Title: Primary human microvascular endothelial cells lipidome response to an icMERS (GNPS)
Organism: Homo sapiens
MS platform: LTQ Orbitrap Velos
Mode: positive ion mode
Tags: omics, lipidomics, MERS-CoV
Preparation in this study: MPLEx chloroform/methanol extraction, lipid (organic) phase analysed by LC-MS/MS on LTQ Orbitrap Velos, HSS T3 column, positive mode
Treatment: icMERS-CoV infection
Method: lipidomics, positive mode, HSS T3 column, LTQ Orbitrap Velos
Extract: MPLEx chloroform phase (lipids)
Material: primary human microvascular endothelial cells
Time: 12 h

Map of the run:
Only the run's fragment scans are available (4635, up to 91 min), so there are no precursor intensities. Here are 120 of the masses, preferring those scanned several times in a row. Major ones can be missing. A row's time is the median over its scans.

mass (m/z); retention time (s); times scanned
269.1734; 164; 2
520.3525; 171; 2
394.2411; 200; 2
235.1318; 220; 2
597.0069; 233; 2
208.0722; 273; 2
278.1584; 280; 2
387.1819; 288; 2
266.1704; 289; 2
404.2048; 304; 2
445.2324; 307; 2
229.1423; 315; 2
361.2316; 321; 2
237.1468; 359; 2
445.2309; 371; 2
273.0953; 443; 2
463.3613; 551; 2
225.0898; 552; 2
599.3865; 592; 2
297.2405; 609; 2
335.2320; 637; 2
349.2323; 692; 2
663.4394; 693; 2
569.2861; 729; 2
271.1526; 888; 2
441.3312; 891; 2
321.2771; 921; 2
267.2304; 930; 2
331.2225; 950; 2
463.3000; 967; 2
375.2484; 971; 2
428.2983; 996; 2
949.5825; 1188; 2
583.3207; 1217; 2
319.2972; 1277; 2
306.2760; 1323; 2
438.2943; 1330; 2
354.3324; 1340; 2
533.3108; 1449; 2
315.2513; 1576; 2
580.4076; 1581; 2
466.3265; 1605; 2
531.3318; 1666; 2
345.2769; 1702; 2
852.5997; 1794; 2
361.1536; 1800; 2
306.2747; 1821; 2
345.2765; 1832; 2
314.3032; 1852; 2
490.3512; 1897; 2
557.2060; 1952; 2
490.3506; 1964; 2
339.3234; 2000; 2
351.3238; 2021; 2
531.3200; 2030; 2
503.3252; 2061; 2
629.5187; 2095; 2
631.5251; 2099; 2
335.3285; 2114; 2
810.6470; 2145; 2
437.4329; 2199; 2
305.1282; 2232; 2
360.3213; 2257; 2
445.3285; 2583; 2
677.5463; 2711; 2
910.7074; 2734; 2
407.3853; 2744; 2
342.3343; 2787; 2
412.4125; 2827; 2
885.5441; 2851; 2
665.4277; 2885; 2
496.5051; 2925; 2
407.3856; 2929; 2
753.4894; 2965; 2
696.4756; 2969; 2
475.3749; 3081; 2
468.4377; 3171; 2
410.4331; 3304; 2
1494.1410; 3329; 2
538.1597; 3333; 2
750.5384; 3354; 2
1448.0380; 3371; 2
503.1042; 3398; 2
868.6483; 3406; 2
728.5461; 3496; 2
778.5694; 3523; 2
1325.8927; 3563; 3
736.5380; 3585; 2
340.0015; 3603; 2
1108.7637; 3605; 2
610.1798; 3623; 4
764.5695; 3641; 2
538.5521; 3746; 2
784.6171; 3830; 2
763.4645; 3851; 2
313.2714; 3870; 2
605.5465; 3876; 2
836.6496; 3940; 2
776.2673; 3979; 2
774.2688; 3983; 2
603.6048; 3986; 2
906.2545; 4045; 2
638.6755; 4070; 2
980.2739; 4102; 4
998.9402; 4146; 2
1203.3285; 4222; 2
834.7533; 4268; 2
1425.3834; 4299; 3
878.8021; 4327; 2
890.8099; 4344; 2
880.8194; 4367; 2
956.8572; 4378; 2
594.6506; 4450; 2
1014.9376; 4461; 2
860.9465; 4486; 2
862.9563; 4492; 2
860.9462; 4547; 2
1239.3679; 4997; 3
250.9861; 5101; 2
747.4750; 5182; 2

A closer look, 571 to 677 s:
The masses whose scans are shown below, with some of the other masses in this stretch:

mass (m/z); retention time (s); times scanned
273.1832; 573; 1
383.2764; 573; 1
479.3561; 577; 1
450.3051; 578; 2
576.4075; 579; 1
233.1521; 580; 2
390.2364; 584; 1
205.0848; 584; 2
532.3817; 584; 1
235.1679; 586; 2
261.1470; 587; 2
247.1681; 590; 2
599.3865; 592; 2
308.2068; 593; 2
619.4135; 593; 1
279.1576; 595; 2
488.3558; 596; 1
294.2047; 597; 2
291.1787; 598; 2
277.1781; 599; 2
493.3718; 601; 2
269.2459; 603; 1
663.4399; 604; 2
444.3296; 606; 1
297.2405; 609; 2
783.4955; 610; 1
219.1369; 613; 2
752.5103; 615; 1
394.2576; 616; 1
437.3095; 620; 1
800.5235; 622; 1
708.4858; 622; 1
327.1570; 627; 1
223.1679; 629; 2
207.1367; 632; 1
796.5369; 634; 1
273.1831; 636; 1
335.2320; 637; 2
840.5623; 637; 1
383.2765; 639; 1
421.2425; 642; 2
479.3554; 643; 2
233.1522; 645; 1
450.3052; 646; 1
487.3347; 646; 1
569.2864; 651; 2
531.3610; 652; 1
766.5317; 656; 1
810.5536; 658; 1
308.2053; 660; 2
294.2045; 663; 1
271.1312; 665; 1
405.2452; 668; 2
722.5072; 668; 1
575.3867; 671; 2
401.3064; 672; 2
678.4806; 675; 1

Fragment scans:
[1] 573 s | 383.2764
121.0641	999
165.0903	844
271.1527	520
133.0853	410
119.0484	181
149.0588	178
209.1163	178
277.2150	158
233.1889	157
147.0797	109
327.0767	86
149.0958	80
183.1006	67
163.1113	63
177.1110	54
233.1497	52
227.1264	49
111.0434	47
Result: Likely Triton X-45(n=4), CC(C)(C)CC(C)(C)c1ccc(OCCOCCOCCOCCO)cc1 (C22H38O5, [M+H]+). (p = 0.75).
Candidates for C22H38O5 [M+H]+, with the chance of each:
Triton X-45(n=4), CC(C)(C)CC(C)(C)c1ccc(OCCOCCOCCOCCO)cc1 0.75
other 0.25

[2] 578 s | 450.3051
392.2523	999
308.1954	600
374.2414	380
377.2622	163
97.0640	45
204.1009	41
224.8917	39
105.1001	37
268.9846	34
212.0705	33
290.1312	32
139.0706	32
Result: Formula: undetermined. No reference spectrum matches.

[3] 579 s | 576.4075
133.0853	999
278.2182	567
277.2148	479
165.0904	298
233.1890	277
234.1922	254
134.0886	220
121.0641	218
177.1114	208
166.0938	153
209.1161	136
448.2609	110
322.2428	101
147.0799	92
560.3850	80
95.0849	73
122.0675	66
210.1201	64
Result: Tentatively Anapoe-X-114, CC(C)(C)CC(C)(C)c1ccc(OCCOCCOCCOCCOCCOCCOCCOCCO)cc1 or a related isomer (C30H54O9, [M+NH4]+). (p = 0.52).
Candidates for C30H54O9 [M+NH4]+, with the chance of each:
Anapoe-X-114, CC(C)(C)CC(C)(C)c1ccc(OCCOCCOCCOCCOCCOCCOCCOCCO)cc1 0.29
CCCCCCCCc1ccc(OCCOCCOCCOCCOCCOCCOCCOCCO)cc1 0.08
other 0.63

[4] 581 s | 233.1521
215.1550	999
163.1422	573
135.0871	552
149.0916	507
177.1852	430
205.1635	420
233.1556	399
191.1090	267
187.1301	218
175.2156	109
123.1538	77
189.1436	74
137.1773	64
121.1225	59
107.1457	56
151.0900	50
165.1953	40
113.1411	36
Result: Ion formula C15H21O2+; adduct and structure open. This scan alone may not settle the call. Some main peaks are unassigned, so the spectrum may be mixed.

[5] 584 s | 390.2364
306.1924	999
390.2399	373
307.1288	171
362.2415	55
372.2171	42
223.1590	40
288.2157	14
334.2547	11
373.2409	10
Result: Tentative formulas, best first: C21H32N3O4+ 0.26. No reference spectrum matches.

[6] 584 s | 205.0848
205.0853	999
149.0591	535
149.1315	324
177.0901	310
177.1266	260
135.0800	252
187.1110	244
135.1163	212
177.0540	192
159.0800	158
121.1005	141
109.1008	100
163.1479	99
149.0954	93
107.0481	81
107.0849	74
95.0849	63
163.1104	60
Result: Neutral losses: CO to 177.0901, C2H4 to 177.0540, CH2O2 to 159.0800. Tentative composition C12H13O3+. (p = 0.62).
Candidates for C12H14O4 [M+H-H2O]+, with the chance of each:
4-(4-ethoxyphenyl)-4-oxobutanoic acid, CCOc1ccc(C(=O)CCC(=O)O)cc1 0.17
other 0.83

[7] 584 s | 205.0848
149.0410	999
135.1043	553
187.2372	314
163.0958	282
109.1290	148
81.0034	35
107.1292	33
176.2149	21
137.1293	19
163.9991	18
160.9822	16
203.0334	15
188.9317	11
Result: Tentative composition C12H13O3+. This scan alone may not settle the call. Some main peaks are unassigned, so the spectrum may be mixed.

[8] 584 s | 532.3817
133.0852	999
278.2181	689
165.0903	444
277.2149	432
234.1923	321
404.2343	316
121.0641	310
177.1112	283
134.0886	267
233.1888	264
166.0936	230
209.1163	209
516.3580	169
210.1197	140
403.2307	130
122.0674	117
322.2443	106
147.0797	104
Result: Tentatively CC(C)(C)CC(C)(C)c1ccc(OCCOCCOCCOCCOCCOCCOCCO)cc1 or a related isomer (C28H50O8, [M+NH4]+). (p = 0.52). Class: Benzene and substituted derivatives.
Candidates for C28H50O8 [M+NH4]+, with the chance of each:
CC(C)(C)CC(C)(C)c1ccc(OCCOCCOCCOCCOCCOCCOCCO)cc1 0.42
CCCCCC(C)(C)c1ccc(OCCOCCOCCOCCOCCOCCOCCO)cc1 0.03
other 0.55

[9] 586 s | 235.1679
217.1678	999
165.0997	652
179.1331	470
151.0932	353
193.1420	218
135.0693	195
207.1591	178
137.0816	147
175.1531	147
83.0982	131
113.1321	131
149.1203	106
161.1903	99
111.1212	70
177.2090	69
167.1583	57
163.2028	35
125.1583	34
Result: Ion formula C15H23O2+; adduct and structure open. This scan alone may not settle the call. Some main peaks are unassigned, so the spectrum may be mixed.

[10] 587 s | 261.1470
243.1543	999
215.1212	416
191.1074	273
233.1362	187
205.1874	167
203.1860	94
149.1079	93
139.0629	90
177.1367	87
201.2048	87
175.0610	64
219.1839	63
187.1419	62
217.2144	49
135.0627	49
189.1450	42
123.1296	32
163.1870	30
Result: Ion formula C16H21O3+; adduct and structure open. This scan alone may not settle the call. Some main peaks are unassigned, so the spectrum may be mixed.

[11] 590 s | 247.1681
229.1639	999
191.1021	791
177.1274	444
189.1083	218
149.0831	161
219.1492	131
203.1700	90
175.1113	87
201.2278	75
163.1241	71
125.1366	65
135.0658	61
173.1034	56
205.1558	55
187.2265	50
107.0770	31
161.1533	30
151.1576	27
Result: Ion formula C16H23O2+; adduct and structure open. This scan alone may not settle the call. Some main peaks are unassigned, so the spectrum may be mixed.

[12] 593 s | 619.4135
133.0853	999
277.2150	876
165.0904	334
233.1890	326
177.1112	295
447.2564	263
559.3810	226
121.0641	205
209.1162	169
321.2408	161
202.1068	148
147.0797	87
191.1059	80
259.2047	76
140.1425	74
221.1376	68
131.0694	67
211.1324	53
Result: Low-mass fragments fit 140.1425 C9H18N+, 133.0853 C6H13O3+, 131.0694 C6H11O3+, 121.0641 C8H9O+. Commonly read as 133.0853 (polyethylene glycol unit), though other structures fit. Tentative formulas, best first: C31H59N2O10+ 0.23. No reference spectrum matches.

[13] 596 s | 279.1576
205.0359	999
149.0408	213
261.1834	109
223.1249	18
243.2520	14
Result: Tentative composition C16H23O4+. Some main peaks are unassigned, so the spectrum may be mixed.

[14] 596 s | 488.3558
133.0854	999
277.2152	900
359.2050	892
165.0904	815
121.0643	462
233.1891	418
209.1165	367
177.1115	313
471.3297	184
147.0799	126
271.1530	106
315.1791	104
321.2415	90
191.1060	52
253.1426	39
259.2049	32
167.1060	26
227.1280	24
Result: Neutral losses: NH3 to 471.3297. Likely CC(C)(C)CC(C)(C)c1ccc(OCCOCCOCCOCCOCCOCCO)cc1 (C26H46O7, [M+NH4]+). (p = 0.73). Class: Benzene and substituted derivatives.
Candidates for C26H46O7 [M+NH4]+, with the chance of each:
CC(C)(C)CC(C)(C)c1ccc(OCCOCCOCCOCCOCCOCCO)cc1 0.73
other 0.27

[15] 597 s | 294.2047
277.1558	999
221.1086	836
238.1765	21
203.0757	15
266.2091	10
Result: Ion formula C17H28NO3+; adduct and structure open. Some main peaks are unassigned, so the spectrum may be mixed.

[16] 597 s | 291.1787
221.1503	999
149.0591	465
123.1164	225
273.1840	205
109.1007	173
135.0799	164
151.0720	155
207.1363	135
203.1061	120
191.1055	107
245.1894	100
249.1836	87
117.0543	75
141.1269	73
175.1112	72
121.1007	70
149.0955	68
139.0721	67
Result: Tentative composition C14H27O6+. This spectrum alone may not be enough to confirm it. (p = 0.54)

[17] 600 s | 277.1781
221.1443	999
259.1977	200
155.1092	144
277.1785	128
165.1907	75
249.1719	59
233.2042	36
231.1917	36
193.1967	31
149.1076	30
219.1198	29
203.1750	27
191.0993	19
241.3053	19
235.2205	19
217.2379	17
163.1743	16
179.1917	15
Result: Ion formula C17H25O3+; adduct and structure open. This scan alone may not settle the call. Some main peaks are unassigned, so the spectrum may be mixed.

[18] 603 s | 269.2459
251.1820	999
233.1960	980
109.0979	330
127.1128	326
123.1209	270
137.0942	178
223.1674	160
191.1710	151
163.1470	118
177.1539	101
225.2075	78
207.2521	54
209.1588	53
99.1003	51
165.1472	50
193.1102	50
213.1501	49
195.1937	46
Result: Ion formula C17H33O2+; adduct and structure open. This scan alone may not settle the call. Some main peaks are unassigned, so the spectrum may be mixed.

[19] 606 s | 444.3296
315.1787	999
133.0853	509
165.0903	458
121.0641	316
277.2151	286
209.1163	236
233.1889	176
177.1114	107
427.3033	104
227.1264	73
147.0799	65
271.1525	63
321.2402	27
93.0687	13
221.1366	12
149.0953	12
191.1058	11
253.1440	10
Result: Neutral losses: NH3 to 427.3033. Likely CC(C)(C)CC(C)(C)c1ccc(OCCOCCOCCOCCOCCO)cc1 (C24H42O6, [M+NH4]+). (p = 0.71).
Candidates for C24H42O6 [M+NH4]+, with the chance of each:
CC(C)(C)CC(C)(C)c1ccc(OCCOCCOCCOCCOCCO)cc1 0.71
CCCCCC(C)(C)c1ccc(OCCOCCOCCOCCOCCO)cc1 0.04
other 0.25

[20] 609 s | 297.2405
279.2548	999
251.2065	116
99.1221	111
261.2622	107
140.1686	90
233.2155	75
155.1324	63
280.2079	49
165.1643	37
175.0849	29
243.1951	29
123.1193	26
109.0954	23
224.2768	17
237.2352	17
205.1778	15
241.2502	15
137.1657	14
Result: Tentative composition C18H33O3+. Some main peaks are unassigned, so the spectrum may be mixed.

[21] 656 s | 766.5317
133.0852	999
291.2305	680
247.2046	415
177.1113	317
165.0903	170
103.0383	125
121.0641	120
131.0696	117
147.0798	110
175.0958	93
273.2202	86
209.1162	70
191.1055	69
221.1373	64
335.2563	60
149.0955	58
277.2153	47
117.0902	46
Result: Low-mass fragments fit 149.0955 C10H13O+, 133.0852 C6H13O3+, 131.0696 C6H11O3+, 121.0641 C8H9O+, 103.0383 C4H7O3+. Commonly read as 133.0852 (polyethylene glycol unit), though other structures fit. Formula: undetermined. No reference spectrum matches.

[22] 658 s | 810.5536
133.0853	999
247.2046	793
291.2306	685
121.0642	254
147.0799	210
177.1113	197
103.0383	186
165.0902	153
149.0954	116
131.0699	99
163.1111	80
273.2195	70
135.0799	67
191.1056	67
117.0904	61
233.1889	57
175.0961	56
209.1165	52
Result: Tentatively CCCCCCCCCc1ccc(OCCOCCOCCOCCOCCOCCOCCOCCOCCOCCOCCOCCOCCO)cc1 or a related isomer (C41H76O14, [M+NH4]+). (p = 0.52). Class: Phenol ethers.
Candidates for C41H76O14 [M+NH4]+, with the chance of each:
CCCCCCCCCc1ccc(OCCOCCOCCOCCOCCOCCOCCOCCOCCOCCOCCOCCOCCO)cc1 0.38
CCC(C)CCC(CC)c1ccc(OCCOCCOCCOCCOCCOCCOCCOCCOCCOCCOCCOCCOCCO)cc1 0.06
CCCCCCC(C)(C)c1ccc(OCCOCCOCCOCCOCCOCCOCCOCCOCCOCCOCCOCCOCCO)cc1 0.05
CCCCCC(C)(CC)c1ccc(OCCOCCOCCOCCOCCOCCOCCOCCOCCOCCOCCOCCOCCO)cc1 0.04
other 0.47

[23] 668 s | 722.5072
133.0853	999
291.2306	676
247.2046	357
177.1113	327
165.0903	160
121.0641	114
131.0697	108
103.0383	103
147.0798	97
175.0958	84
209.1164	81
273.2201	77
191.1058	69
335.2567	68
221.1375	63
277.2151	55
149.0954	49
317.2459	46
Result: Low-mass fragments fit 133.0853 C6H13O3+, 131.0697 C6H11O3+, 121.0641 C8H9O+, 103.0383 C4H7O3+. Commonly read as 133.0853 (polyethylene glycol unit), though other structures fit. Tentative formulas, best first: C41H73NO7P+ 0.75; C43H68N3O6+ 0.18. Top candidate: [M+H]+ of C41H72NO7P. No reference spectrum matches.

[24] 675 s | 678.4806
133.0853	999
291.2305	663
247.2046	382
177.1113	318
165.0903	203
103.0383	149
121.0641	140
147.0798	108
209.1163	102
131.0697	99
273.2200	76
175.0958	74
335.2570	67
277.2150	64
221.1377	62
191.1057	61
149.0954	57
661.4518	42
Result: Low-mass fragments fit 149.0954 C10H13O+, 133.0853 C6H13O3+, 131.0697 C6H11O3+, 121.0641 C8H9O+, 103.0383 C4H7O3+. Commonly read as 133.0853 (polyethylene glycol unit), though other structures fit. Formula: undetermined. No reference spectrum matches.

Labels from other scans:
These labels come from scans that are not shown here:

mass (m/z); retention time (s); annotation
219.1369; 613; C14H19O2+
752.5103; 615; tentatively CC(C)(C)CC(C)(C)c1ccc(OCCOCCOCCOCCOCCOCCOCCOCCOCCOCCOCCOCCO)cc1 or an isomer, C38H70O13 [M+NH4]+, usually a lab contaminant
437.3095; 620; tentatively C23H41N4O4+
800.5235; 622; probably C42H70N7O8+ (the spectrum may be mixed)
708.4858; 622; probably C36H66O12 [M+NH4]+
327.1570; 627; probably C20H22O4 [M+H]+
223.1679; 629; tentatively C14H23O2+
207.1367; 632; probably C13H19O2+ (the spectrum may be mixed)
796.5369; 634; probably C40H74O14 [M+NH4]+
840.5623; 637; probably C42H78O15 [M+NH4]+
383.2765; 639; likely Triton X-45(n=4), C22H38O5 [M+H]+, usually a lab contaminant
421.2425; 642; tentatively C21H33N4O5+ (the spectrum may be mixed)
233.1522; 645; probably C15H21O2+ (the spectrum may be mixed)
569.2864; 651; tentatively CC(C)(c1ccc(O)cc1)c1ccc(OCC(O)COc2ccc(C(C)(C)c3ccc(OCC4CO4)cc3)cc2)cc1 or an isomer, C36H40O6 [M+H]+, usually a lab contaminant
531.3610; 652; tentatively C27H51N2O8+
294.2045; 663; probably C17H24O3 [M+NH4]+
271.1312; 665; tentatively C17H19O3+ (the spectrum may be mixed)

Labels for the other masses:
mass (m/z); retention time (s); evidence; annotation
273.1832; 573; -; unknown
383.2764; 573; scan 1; likely Triton X-45(n=4), C22H38O5 [M+H]+, usually a lab contaminant
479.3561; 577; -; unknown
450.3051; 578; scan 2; unknown
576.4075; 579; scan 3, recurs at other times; tentatively Anapoe-X-114 or an isomer, C30H54O9 [M+NH4]+, usually a lab contaminant (perhaps background, or a peak's tail)
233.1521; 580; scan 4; probably C15H21O2+ (the spectrum may be mixed)
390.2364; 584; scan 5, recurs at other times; unknown (perhaps background, or a peak's tail)
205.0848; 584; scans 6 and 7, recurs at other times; tentatively C12H13O3+ (perhaps background, or a peak's tail)
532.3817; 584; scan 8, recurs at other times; tentatively CC(C)(C)CC(C)(C)c1ccc(OCCOCCOCCOCCOCCOCCOCCO)cc1 or an isomer, C28H50O8 [M+NH4]+, usually a lab contaminant (perhaps background, or a peak's tail)
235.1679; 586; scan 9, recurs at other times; probably C15H23O2+ (the spectrum may be mixed) (perhaps background, or a peak's tail)
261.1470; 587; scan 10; probably C16H21O3+ (the spectrum may be mixed)
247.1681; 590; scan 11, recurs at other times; probably C16H23O2+ (the spectrum may be mixed) (perhaps background, or a peak's tail)
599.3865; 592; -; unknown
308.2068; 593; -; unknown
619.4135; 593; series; probably an ethoxylated polymer, one of a series with steps of C2H4O
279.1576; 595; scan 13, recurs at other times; tentatively C16H23O4+ (the spectrum may be mixed) (perhaps background, or a peak's tail)
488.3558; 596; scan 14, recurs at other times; likely CC(C)(C)CC(C)(C)c1ccc(OCCOCCOCCOCCOCCOCCO)cc1, C26H46O7 [M+NH4]+, usually a lab contaminant (perhaps background, or a peak's tail)
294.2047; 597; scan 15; probably C17H28NO3+ (the spectrum may be mixed)
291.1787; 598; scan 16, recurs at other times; tentatively C14H27O6+ (perhaps background, or a peak's tail)
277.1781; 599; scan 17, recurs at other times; probably C17H25O3+ (the spectrum may be mixed) (perhaps background, or a peak's tail)
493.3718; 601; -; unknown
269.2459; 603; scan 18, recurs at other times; probably C17H33O2+ (the spectrum may be mixed) (perhaps background, or a peak's tail)
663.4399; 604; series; probably an ethoxylated polymer, one of a series with steps of C2H4O
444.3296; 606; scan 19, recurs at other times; likely CC(C)(C)CC(C)(C)c1ccc(OCCOCCOCCOCCOCCO)cc1, C24H42O6 [M+NH4]+, usually a lab contaminant (perhaps background, or a peak's tail)
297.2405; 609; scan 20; tentatively C18H33O3+ (the spectrum may be mixed)
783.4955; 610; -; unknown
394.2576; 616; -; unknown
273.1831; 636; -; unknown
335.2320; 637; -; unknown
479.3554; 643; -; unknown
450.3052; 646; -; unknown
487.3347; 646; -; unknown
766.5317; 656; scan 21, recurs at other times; unknown (perhaps background, or a peak's tail)
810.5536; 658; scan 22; tentatively CCCCCCCCCc1ccc(OCCOCCOCCOCCOCCOCCOCCOCCOCCOCCOCCOCCOCCO)cc1 or an isomer, C41H76O14 [M+NH4]+, usually a lab contaminant
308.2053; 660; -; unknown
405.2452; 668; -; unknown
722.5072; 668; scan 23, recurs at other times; unknown (perhaps background, or a peak's tail)
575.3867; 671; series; probably an ethoxylated polymer, one of a series with steps of C2H4O
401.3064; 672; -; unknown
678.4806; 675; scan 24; unknown